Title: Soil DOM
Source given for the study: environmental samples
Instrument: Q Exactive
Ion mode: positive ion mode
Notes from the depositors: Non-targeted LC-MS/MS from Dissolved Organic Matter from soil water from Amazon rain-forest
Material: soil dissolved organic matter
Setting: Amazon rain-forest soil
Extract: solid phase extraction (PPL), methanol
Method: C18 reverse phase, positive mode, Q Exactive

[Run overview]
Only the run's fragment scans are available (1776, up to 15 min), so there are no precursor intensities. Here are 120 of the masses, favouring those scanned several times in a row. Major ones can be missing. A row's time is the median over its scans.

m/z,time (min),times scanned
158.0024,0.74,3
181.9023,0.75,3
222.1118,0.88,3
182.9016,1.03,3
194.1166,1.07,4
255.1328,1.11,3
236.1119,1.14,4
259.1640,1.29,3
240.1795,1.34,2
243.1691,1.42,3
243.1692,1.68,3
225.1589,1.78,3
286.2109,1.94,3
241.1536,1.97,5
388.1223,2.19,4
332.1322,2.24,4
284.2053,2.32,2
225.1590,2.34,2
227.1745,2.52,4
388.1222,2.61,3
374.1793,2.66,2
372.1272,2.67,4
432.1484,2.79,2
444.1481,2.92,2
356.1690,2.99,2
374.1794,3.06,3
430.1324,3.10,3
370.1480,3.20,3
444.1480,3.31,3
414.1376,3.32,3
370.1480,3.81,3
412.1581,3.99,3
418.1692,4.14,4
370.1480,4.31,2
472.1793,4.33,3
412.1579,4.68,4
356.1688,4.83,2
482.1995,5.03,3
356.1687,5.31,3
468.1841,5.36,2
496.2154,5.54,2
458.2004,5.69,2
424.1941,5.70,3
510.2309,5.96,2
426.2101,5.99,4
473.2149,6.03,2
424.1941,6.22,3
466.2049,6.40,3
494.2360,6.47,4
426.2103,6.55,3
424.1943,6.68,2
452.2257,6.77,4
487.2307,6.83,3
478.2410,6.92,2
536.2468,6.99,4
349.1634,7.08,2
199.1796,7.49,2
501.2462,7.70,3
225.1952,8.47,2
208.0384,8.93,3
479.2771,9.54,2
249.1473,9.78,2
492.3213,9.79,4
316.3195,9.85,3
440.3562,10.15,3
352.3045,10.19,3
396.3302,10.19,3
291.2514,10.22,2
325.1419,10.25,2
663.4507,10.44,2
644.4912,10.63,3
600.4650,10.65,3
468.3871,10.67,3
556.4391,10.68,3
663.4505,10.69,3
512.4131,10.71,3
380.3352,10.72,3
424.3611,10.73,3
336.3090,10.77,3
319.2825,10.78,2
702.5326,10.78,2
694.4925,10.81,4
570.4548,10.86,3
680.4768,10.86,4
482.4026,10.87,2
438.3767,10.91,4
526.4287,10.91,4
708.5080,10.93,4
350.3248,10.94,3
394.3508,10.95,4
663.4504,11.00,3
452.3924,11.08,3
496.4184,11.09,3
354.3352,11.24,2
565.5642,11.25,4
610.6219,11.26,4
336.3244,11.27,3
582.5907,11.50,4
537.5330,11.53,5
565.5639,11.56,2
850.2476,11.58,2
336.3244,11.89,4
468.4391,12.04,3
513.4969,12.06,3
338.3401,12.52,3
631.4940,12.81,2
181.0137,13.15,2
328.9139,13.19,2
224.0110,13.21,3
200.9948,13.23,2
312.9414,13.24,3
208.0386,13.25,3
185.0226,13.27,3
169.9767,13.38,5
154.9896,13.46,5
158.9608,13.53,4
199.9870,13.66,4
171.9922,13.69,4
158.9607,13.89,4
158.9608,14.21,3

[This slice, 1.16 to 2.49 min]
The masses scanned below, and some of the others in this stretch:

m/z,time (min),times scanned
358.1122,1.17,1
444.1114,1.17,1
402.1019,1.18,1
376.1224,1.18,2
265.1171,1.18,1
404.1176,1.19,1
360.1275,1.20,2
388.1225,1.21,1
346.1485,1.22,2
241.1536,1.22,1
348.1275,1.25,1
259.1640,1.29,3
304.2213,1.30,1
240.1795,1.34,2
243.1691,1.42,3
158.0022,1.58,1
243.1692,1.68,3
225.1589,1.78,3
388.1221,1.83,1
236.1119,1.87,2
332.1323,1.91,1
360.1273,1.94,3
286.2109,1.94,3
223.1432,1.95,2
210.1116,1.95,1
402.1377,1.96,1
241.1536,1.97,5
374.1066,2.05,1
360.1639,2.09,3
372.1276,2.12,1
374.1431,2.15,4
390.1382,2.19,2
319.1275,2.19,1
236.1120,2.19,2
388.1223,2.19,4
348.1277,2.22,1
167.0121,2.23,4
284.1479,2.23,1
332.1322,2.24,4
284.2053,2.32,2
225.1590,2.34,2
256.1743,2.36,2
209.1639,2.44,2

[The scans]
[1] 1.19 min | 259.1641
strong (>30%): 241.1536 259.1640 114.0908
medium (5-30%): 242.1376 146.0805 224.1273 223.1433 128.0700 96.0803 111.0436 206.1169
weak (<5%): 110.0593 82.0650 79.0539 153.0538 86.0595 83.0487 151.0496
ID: Ion C12H23N2O4+, likely [M+H]+ of C12H22N2O4; structure open. (p = 0.78).
Peak assignments: 259.1640: C12H23N2O4+ (precursor) | 242.1376: C12H20NO4+ (loss of NH3) | 241.1536: C12H21N2O3+ (loss of H2O) | 224.1273: C12H18NO3+ (loss of H2O + NH3) | 223.1433: C12H19N2O2+ (loss of 2 H2O) | 206.1169: C12H16NO2+ (loss of 2 H2O + NH3) | 146.0805: C6H12NO3+ | 128.0700: C6H10NO2+ | 114.0908: C6H12NO+ | 111.0436: C6H7O2+ | 96.0803: C6H10N+

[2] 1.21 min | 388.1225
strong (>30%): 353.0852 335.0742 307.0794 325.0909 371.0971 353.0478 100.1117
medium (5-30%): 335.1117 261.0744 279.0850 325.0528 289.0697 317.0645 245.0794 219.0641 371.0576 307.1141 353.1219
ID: Ion formula C16H22NO10+; adduct and structure open. (p = 0.97).
Peak assignments: 371.0971: C16H19O10+ (loss of NH3) | 353.0852: C16H17O9+ (loss of H2O + NH3) | 335.0742: C16H15O8+ (loss of 2 H2O + NH3) | 325.0909: C15H17O8+ (loss of CH5NO2) | 325.0528: C14H13O9+ | 317.0645: C16H13O7+ | 307.0794: C15H15O7+ | 289.0697: C15H13O6+ | 279.0850: C14H15O6+ | 261.0744: C14H13O5+ | 245.0794: C14H13O4+ | 219.0641: C12H11O4+

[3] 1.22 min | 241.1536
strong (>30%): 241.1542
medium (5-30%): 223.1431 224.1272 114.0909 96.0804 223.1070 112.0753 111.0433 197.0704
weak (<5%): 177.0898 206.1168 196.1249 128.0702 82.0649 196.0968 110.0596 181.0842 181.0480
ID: Comes out with scan 1, and the two masses fit one molecule, C12H22N2O4, as [M+H]+ there and [M+H-H2O]+ here. That would make the ion C12H21N2O3+.
Peak assignments: 241.1542: C12H21N2O3+ (precursor) | 224.1272: C12H18NO3+ (loss of NH3) | 223.1431: C12H19N2O2+ (loss of H2O) | 206.1168: C12H16NO2+ (loss of H2O + NH3) | 196.0968: C10H14NO3+ (loss of C2H7N) | 181.0842: C10H13O3+ (loss of C2H8N2) | 177.0898: C11H13O2+ | 128.0702: C6H10NO2+ | 114.0909: C6H12NO+ | 112.0753: C6H10NO+ | 111.0433: C6H7O2+ | 110.0596: C6H8NO+ | 96.0804: C6H10N+ | 82.0649: C5H8N+

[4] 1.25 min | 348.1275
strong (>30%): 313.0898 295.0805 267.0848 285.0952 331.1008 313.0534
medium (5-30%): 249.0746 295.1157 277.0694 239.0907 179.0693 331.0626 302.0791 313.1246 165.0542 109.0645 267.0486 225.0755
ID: Ion C14H22NO9+, likely [M+NH4]+ of C14H18O9; structure open. (p = 0.95).
Peak assignments: 331.1008: C14H19O9+ (loss of NH3) | 313.0898: C14H17O8+ (loss of H2O + NH3) | 295.0805: C14H15O7+ (loss of 2 H2O + NH3) | 285.0952: C13H17O7+ (loss of CH5NO2) | 277.0694: C14H13O6+ | 267.0848: C13H15O6+ | 267.0486: C12H11O7+ | 249.0746: C13H13O5+ | 239.0907: C12H15O5+ | 225.0755: C11H13O5+ | 179.0693: C10H11O3+ | 165.0542: C9H9O3+ | 109.0645: C7H9O+

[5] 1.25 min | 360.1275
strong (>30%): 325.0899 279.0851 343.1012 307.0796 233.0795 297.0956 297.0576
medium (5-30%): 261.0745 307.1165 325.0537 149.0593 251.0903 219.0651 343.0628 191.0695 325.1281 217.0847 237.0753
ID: Ion formula C15H22NO9+; adduct and structure open. (p = 0.99).
Peak assignments: 343.1012: C15H19O9+ (loss of NH3) | 325.0899: C15H17O8+ (loss of H2O + NH3) | 307.0796: C15H15O7+ (loss of 2 H2O + NH3) | 297.0956: C14H17O7+ (loss of CH5NO2) | 279.0851: C14H15O6+ | 261.0745: C14H13O5+ | 251.0903: C13H15O5+ | 237.0753: C12H13O5+ | 233.0795: C13H13O4+ | 219.0651: C12H11O4+ | 217.0847: C13H13O3+ | 191.0695: C11H11O3+ | 149.0593: C9H9O2+

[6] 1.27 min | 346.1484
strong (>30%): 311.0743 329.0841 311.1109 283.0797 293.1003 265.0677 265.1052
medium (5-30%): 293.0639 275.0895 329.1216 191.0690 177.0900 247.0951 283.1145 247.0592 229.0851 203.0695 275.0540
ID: Ion C15H24NO8+, likely [M+NH4]+ of C15H20O8; structure open. (p = 0.94).
Peak assignments: 329.1216: C15H21O8+ (loss of NH3) | 311.1109: C15H19O7+ (loss of H2O + NH3) | 293.1003: C15H17O6+ (loss of 2 H2O + NH3) | 283.0797: C13H15O7+ | 275.0895: C15H15O5+ | 265.1052: C14H17O5+ | 247.0951: C14H15O4+ | 247.0592: C13H11O5+ | 229.0851: C14H13O3+ | 203.0695: C12H11O3+ | 177.0900: C11H13O2+

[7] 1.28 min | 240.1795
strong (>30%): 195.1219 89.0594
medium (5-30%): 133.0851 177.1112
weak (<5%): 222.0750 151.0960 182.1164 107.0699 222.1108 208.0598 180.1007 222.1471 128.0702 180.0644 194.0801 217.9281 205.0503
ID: Ion C10H26NO5+, likely [M+NH4]+ of C10H22O5; structure open. (p = 0.94). Class: Organooxygen compounds.
Peak assignments: 195.1219: C8H19O5+ (loss of C2H7N) | 177.1112: C8H17O4+ | 151.0960: C6H15O4+ (loss of C4H11NO) | 89.0594: C4H9O2+
Candidates for C10H22O5 [M+NH4]+, with the chance of each: 3,6,9,12-Tetraoxatetradecan-1-ol, CCOCCOCCOCCOCCO: 0.43 | none of these: 0.57

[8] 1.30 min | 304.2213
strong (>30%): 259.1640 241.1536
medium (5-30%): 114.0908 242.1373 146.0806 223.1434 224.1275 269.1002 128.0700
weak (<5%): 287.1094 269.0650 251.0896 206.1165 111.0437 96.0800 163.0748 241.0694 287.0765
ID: Ion C14H30N3O4+, likely [M+NH4]+ of C14H26N2O4; structure open. (p = 0.91).
Peak assignments: 259.1640: C12H23N2O4+ (loss of C2H7N) | 241.1536: C12H21N2O3+ | 223.1434: C12H19N2O2+ | 146.0806: C6H12NO3+ | 128.0700: C6H10NO2+ | 114.0908: C6H12NO+

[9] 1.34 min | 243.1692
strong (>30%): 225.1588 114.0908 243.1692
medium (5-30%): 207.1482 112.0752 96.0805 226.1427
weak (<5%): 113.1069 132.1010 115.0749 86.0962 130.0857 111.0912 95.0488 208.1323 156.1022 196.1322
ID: Ion formula C12H23N2O3+; adduct and structure open. (p = 0.99).
Peak assignments: 243.1692: C12H23N2O3+ (precursor) | 226.1427: C12H20NO3+ (loss of NH3) | 225.1588: C12H21N2O2+ (loss of H2O) | 207.1482: C12H19N2O+ (loss of 2 H2O) | 114.0908: C6H12NO+ | 112.0752: C6H10NO+ | 96.0805: C6H10N+

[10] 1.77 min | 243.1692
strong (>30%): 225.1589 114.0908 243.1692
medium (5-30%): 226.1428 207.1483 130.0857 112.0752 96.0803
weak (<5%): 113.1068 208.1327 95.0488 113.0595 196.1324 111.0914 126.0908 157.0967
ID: Ion formula C12H23N2O3+; adduct and structure open. (p = 0.99).
Peak assignments: 243.1692: C12H23N2O3+ (precursor) | 226.1428: C12H20NO3+ (loss of NH3) | 225.1589: C12H21N2O2+ (loss of H2O) | 207.1483: C12H19N2O+ (loss of 2 H2O) | 130.0857: C6H12NO2+ | 114.0908: C6H12NO+ | 112.0752: C6H10NO+ | 96.0803: C6H10N+

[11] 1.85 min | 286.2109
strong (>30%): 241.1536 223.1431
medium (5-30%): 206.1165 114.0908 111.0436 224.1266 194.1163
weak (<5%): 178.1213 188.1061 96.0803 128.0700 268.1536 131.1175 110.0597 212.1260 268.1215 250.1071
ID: Mass differences fit C2H7N to 241.1536. Formula candidates: C14H28N3O3+ 0.76. Top candidate: [M+H]+ of C14H27N3O3. Assuming C14H28N3O3+: assigned product ions: 241.1536 C12H21N2O3+, 223.1431 C12H19N2O2+, 194.1163 C11H16NO2+, 114.0908 C6H12NO+, 111.0436 C6H7O2+.

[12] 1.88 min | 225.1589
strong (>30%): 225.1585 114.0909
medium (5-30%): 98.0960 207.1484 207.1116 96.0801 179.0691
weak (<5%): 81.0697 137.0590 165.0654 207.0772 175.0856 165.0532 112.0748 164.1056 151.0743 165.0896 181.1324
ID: Ion formula C12H21N2O2+; adduct and structure open. (p = 0.97).
Peak assignments: 225.1585: C12H21N2O2+ (precursor) | 207.1484: C12H19N2O+ (loss of H2O) | 164.1056: C10H14NO+ (loss of C2H7NO) | 151.0743: C9H11O2+ (loss of C3H10N2) | 137.0590: C8H9O2+ (loss of C4H12N2) | 114.0909: C6H12NO+ | 112.0748: C6H10NO+ | 98.0960: C6H12N+ | 96.0801: C6H10N+ | 81.0697: C6H9+

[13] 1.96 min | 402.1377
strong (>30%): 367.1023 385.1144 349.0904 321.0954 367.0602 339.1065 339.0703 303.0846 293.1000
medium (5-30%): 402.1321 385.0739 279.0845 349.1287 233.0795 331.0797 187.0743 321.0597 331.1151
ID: Ion C17H24NO10+, likely [M+NH4]+ of C17H20O10; structure open. (p = 0.94).
Peak assignments: 367.1023: C17H19O9+ (loss of H2O + NH3) | 349.0904: C17H17O8+ (loss of 2 H2O + NH3) | 339.1065: C16H19O8+ (loss of CH5NO2) | 339.0703: C15H15O9+ | 331.0797: C17H15O7+ | 321.0954: C16H17O7+ | 321.0597: C15H13O8+ | 303.0846: C16H15O6+ | 293.1000: C15H17O6+ | 279.0845: C14H15O6+ | 233.0795: C13H13O4+ | 187.0743: C12H11O2+

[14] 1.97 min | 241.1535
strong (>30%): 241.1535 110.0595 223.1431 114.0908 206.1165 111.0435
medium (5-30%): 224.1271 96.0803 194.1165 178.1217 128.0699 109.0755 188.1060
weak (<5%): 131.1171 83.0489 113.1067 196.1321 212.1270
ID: Ion formula C12H21N2O3+; adduct and structure open. (p = 1.00).
Peak assignments: 241.1535: C12H21N2O3+ (precursor) | 224.1271: C12H18NO3+ (loss of NH3) | 223.1431: C12H19N2O2+ (loss of H2O) | 206.1165: C12H16NO2+ (loss of H2O + NH3) | 196.1321: C11H18NO2+ (loss of CH3NO) | 194.1165: C11H16NO2+ (loss of CH5NO) | 188.1060: C12H14NO+ (loss of 2 H2O + NH3) | 178.1217: C11H16NO+ (loss of CH5NO2) | 131.1171: C6H15N2O+ | 128.0699: C6H10NO2+ | 114.0908: C6H12NO+ | 113.1067: C6H13N2+ | 111.0435: C6H7O2+ | 110.0595: C6H8NO+ | 109.0755: C6H9N2+ | 96.0803: C6H10N+ | 83.0489: C5H7O+

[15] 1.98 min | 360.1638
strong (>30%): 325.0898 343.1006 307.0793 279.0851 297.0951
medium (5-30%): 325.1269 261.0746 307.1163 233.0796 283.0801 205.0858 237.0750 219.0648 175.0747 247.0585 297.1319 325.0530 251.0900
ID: Ion C16H26NO8+, likely [M+NH4]+ of C16H22O8; structure open.

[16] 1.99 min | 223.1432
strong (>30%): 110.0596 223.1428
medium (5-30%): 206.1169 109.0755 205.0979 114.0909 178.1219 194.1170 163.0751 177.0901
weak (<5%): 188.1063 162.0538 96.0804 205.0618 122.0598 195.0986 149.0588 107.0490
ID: Ion formula C12H19N2O2+; adduct and structure open. (p = 0.99).
Peak assignments: 223.1428: C12H19N2O2+ (precursor) | 206.1169: C12H16NO2+ (loss of NH3) | 194.1170: C11H16NO2+ (loss of CH3N) | 188.1063: C12H14NO+ (loss of H2O + NH3) | 178.1219: C11H16NO+ (loss of CH3NO) | 177.0901: C11H13O2+ (loss of CH6N2) | 163.0751: C10H11O2+ (loss of C2H8N2) | 114.0909: C6H12NO+ | 110.0596: C6H8NO+ | 109.0755: C6H9N2+

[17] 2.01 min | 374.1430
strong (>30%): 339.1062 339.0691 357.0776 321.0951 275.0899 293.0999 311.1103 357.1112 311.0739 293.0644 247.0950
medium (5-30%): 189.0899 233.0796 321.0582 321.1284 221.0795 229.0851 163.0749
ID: Ion C16H24NO9+, likely [M+NH4]+ of C16H20O9; structure open. (p = 0.96).
Peak assignments: 339.1062: C16H19O8+ (loss of H2O + NH3) | 321.0951: C16H17O7+ (loss of 2 H2O + NH3) | 311.1103: C15H19O7+ (loss of CH5NO2) | 311.0739: C14H15O8+ | 293.0999: C15H17O6+ | 293.0644: C14H13O7+ | 275.0899: C15H15O5+ | 247.0950: C14H15O4+ | 233.0796: C13H13O4+ | 229.0851: C14H13O3+ | 221.0795: C12H13O4+ | 189.0899: C12H13O2+ | 163.0749: C10H11O2+

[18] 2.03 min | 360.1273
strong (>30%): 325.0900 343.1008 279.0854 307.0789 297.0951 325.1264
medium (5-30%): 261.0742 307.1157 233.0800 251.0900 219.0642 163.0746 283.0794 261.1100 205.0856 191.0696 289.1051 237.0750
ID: Ion C15H22NO9+, likely [M+NH4]+ of C15H18O9; structure open. (p = 0.95).
Peak assignments: 343.1008: C15H19O9+ (loss of NH3) | 325.0900: C15H17O8+ (loss of H2O + NH3) | 307.0789: C15H15O7+ (loss of 2 H2O + NH3) | 297.0951: C14H17O7+ (loss of CH5NO2) | 283.0794: C13H15O7+ (loss of C2H7NO2) | 279.0854: C14H15O6+ | 261.0742: C14H13O5+ | 251.0900: C13H15O5+ | 237.0750: C12H13O5+ | 233.0800: C13H13O4+ | 219.0642: C12H11O4+ | 205.0856: C12H13O3+ | 191.0696: C11H11O3+ | 163.0746: C10H11O2+

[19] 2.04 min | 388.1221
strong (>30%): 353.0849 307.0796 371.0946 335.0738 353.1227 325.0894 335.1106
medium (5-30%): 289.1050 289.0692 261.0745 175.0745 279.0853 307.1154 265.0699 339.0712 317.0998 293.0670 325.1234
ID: Ion C16H22NO10+, likely [M+NH4]+ of C16H18O10; structure open. (p = 0.93).
Peak assignments: 371.0946: C16H19O10+ (loss of NH3) | 353.0849: C16H17O9+ (loss of H2O + NH3) | 335.0738: C16H15O8+ (loss of 2 H2O + NH3) | 325.0894: C15H17O8+ (loss of CH5NO2) | 307.0796: C15H15O7+ | 289.0692: C15H13O6+ | 279.0853: C14H15O6+ | 265.0699: C13H13O6+ | 261.0745: C14H13O5+ | 175.0745: C11H11O2+

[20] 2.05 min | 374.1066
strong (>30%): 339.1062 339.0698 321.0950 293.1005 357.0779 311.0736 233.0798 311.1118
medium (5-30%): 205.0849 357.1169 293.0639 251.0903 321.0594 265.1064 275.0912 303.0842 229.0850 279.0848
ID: Ion C15H20NO10+, likely [M+NH4]+ of C15H16O10; structure open.

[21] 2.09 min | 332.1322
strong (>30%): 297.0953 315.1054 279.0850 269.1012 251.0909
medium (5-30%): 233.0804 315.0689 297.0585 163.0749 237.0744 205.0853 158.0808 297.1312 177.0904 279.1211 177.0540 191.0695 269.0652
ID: Ion C14H22NO8+, likely [M+NH4]+ of C14H18O8; structure open. (p = 0.97).
Peak assignments: 315.1054: C14H19O8+ (loss of NH3) | 297.0953: C14H17O7+ (loss of H2O + NH3) | 279.0850: C14H15O6+ (loss of 2 H2O + NH3) | 269.1012: C13H17O6+ (loss of CH5NO2) | 269.0652: C12H13O7+ | 251.0909: C13H15O5+ | 237.0744: C12H13O5+ | 233.0804: C13H13O4+ | 205.0853: C12H13O3+ | 191.0695: C11H11O3+ | 177.0904: C11H13O2+ | 177.0540: C10H9O3+ | 163.0749: C10H11O2+ | 158.0808: C7H12NO3+

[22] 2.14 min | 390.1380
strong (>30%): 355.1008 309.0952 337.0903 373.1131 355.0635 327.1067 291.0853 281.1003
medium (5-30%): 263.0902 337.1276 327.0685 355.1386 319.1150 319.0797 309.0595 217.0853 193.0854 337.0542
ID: Ion C16H24NO10+, likely [M+NH4]+ of C16H20O10; structure open. (p = 0.94).
Peak assignments: 355.1008: C16H19O9+ (loss of H2O + NH3) | 337.0903: C16H17O8+ (loss of 2 H2O + NH3) | 327.1067: C15H19O8+ (loss of CH5NO2) | 327.0685: C14H15O9+ | 319.0797: C16H15O7+ | 309.0952: C15H17O7+ | 309.0595: C14H13O8+ | 291.0853: C15H15O6+ | 281.1003: C14H17O6+ | 263.0902: C14H15O5+ | 217.0853: C13H13O3+ | 193.0854: C11H13O3+

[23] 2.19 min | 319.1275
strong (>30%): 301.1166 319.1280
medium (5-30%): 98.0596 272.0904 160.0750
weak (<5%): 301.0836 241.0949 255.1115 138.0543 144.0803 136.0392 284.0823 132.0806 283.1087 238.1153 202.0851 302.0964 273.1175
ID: Ion C16H19N2O5+, likely [M+H]+ of C16H18N2O5; structure open. (p = 0.91).
Peak assignments: 319.1280: C16H19N2O5+ (precursor) | 301.1166: C16H17N2O4+ (loss of H2O) | 272.0904: C15H14NO4+ (loss of CH5NO) | 160.0750: C10H10NO+ | 98.0596: C5H8NO+

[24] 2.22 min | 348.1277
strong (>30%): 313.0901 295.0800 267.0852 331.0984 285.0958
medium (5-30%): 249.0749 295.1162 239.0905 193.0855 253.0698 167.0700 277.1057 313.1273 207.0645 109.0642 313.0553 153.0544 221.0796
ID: Ion C14H22NO9+, likely [M+NH4]+ of C14H18O9; structure open. (p = 0.96).
Peak assignments: 313.0901: C14H17O8+ (loss of H2O + NH3) | 295.0800: C14H15O7+ (loss of 2 H2O + NH3) | 285.0958: C13H17O7+ (loss of CH5NO2) | 267.0852: C13H15O6+ | 253.0698: C12H13O6+ | 249.0749: C13H13O5+ | 239.0905: C12H15O5+ | 221.0796: C12H13O4+ | 207.0645: C11H11O4+ | 193.0855: C11H13O3+ | 167.0700: C9H11O3+ | 153.0544: C8H9O3+ | 109.0642: C7H9O+

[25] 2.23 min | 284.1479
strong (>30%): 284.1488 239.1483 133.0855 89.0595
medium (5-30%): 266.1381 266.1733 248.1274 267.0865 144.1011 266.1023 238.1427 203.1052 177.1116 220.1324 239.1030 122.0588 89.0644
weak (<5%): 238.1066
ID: Ion formula probably C14H22NO5+. Another ion of the same compound would help confirm this. (p = 0.78).
Peak assignments: 284.1488: C14H22NO5+ (precursor) | 266.1381: C14H20NO4+ (loss of H2O) | 248.1274: C14H18NO3+ (loss of 2 H2O) | 238.1427: C13H20NO3+ (loss of CH2O2) | 238.1066: C12H16NO4+ (loss of C2H6O) | 220.1324: C13H18NO2+ (loss of CH2O2 + H2O) | 203.1052: C13H15O2+ | 177.1116: C8H17O4+ | 144.1011: C7H14NO2+ | 133.0855: C6H13O3+ | 122.0588: C7H8NO+ | 89.0595: C4H9O2+

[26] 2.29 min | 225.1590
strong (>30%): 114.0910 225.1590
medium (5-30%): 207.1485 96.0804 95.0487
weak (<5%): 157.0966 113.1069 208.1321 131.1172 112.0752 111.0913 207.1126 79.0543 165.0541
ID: Ion formula C12H21N2O2+; adduct and structure open. (p = 0.97).
Peak assignments: 225.1590: C12H21N2O2+ (precursor) | 207.1485: C12H19N2O+ (loss of H2O) | 157.0966: C7H13N2O2+ (loss of C5H8) | 114.0910: C6H12NO+ | 96.0804: C6H10N+ | 95.0487: C6H7O+

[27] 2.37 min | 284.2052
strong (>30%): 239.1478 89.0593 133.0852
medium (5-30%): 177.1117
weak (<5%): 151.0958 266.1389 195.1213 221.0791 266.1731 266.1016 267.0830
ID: [M+NH4]+ of C12H26O6; best candidate, uncertain: 3,6,9,12,15-Pentaoxaheptadecan-1-ol, CCOCCOCCOCCOCCOCCO. (p = 0.55). Class: Organooxygen compounds.
Peak assignments: 239.1478: C10H23O6+ (loss of C2H7N) | 151.0958: C6H15O4+ | 133.0852: C6H13O3+ | 89.0593: C4H9O2+
Candidates for C12H26O6 [M+NH4]+, with the chance of each: 3,6,9,12,15-Pentaoxaheptadecan-1-ol, CCOCCOCCOCCOCCOCCO: 0.55 | none of these: 0.45

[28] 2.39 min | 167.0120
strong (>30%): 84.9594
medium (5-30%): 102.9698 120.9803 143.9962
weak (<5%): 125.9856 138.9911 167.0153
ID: Likely inorganic or metal-containing ion. (p = 0.80)

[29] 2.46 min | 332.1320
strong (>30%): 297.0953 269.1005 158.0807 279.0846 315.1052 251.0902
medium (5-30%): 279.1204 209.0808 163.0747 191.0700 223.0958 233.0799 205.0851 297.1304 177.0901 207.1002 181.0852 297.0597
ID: Ion formula C14H22NO8+; adduct and structure open. (p = 1.00).
Peak assignments: 315.1052: C14H19O8+ (loss of NH3) | 297.0953: C14H17O7+ (loss of H2O + NH3) | 279.0846: C14H15O6+ (loss of 2 H2O + NH3) | 269.1005: C13H17O6+ (loss of CH5NO2) | 251.0902: C13H15O5+ | 233.0799: C13H13O4+ | 223.0958: C12H15O4+ | 209.0808: C11H13O4+ | 207.1002: C12H15O3+ | 205.0851: C12H13O3+ | 191.0700: C11H11O3+ | 181.0852: C10H13O3+ | 177.0901: C11H13O2+ | 163.0747: C10H11O2+ | 158.0807: C7H12NO3+

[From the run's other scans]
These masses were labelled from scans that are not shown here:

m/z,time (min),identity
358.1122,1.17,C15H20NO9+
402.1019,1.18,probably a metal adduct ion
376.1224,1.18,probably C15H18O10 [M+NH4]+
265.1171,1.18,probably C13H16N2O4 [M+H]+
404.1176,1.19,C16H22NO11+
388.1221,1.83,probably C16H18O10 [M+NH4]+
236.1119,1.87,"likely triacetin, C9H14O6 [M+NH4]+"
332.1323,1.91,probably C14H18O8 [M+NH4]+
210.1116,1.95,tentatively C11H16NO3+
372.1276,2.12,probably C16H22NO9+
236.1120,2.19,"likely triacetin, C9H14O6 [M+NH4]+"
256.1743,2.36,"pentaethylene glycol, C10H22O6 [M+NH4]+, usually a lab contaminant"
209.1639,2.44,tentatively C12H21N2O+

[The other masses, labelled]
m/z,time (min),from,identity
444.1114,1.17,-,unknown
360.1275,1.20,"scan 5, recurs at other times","C15H22NO9+ (perhaps background, or a peak's tail)"
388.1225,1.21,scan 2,C16H22NO10+
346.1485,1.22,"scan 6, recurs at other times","probably C15H20O8 [M+NH4]+ (perhaps background, or a peak's tail)"
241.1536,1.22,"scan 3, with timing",probably [M+H-H2O]+ of the molecule that gives 259.1640 (C12H22N2O4)
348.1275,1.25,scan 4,probably C14H18O9 [M+NH4]+
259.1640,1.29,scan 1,probably C12H22N2O4 [M+H]+
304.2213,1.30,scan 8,probably C14H26N2O4 [M+NH4]+
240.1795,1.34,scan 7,probably C10H22O5 [M+NH4]+
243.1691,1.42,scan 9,C12H23N2O3+
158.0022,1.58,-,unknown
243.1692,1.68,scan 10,C12H23N2O3+
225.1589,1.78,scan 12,C12H21N2O2+
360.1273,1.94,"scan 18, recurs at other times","probably C15H18O9 [M+NH4]+ (perhaps background, or a peak's tail)"
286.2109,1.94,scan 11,unknown
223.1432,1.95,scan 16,C12H19N2O2+
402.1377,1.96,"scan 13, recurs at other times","probably C17H20O10 [M+NH4]+ (perhaps background, or a peak's tail)"
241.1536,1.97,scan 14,C12H21N2O3+
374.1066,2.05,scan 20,probably C15H16O10 [M+NH4]+
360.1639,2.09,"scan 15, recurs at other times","probably C16H22O8 [M+NH4]+ (perhaps background, or a peak's tail)"
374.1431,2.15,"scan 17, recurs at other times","probably C16H20O9 [M+NH4]+ (perhaps background, or a peak's tail)"
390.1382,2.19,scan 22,probably C16H20O10 [M+NH4]+
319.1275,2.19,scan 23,probably C16H18N2O5 [M+H]+
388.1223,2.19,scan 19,probably C16H18O10 [M+NH4]+
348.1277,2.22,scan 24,probably C14H18O9 [M+NH4]+
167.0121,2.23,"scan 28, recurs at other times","probably an inorganic or metal-containing ion (perhaps background, or a peak's tail)"
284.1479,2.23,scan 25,tentatively C14H22NO5+
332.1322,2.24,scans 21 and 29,probably C14H18O8 [M+NH4]+
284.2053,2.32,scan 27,"tentatively 3,6,9,12,15-Pentaoxaheptadecan-1-ol, C12H26O6 [M+NH4]+, usually a lab contaminant"
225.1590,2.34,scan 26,C12H21N2O2+

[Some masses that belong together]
- At 1.29 min, 2 masses probably come from one molecule, C12H22N2O4: 259.1640 [M+H]+ and 241.1536 [M+H-H2O]+.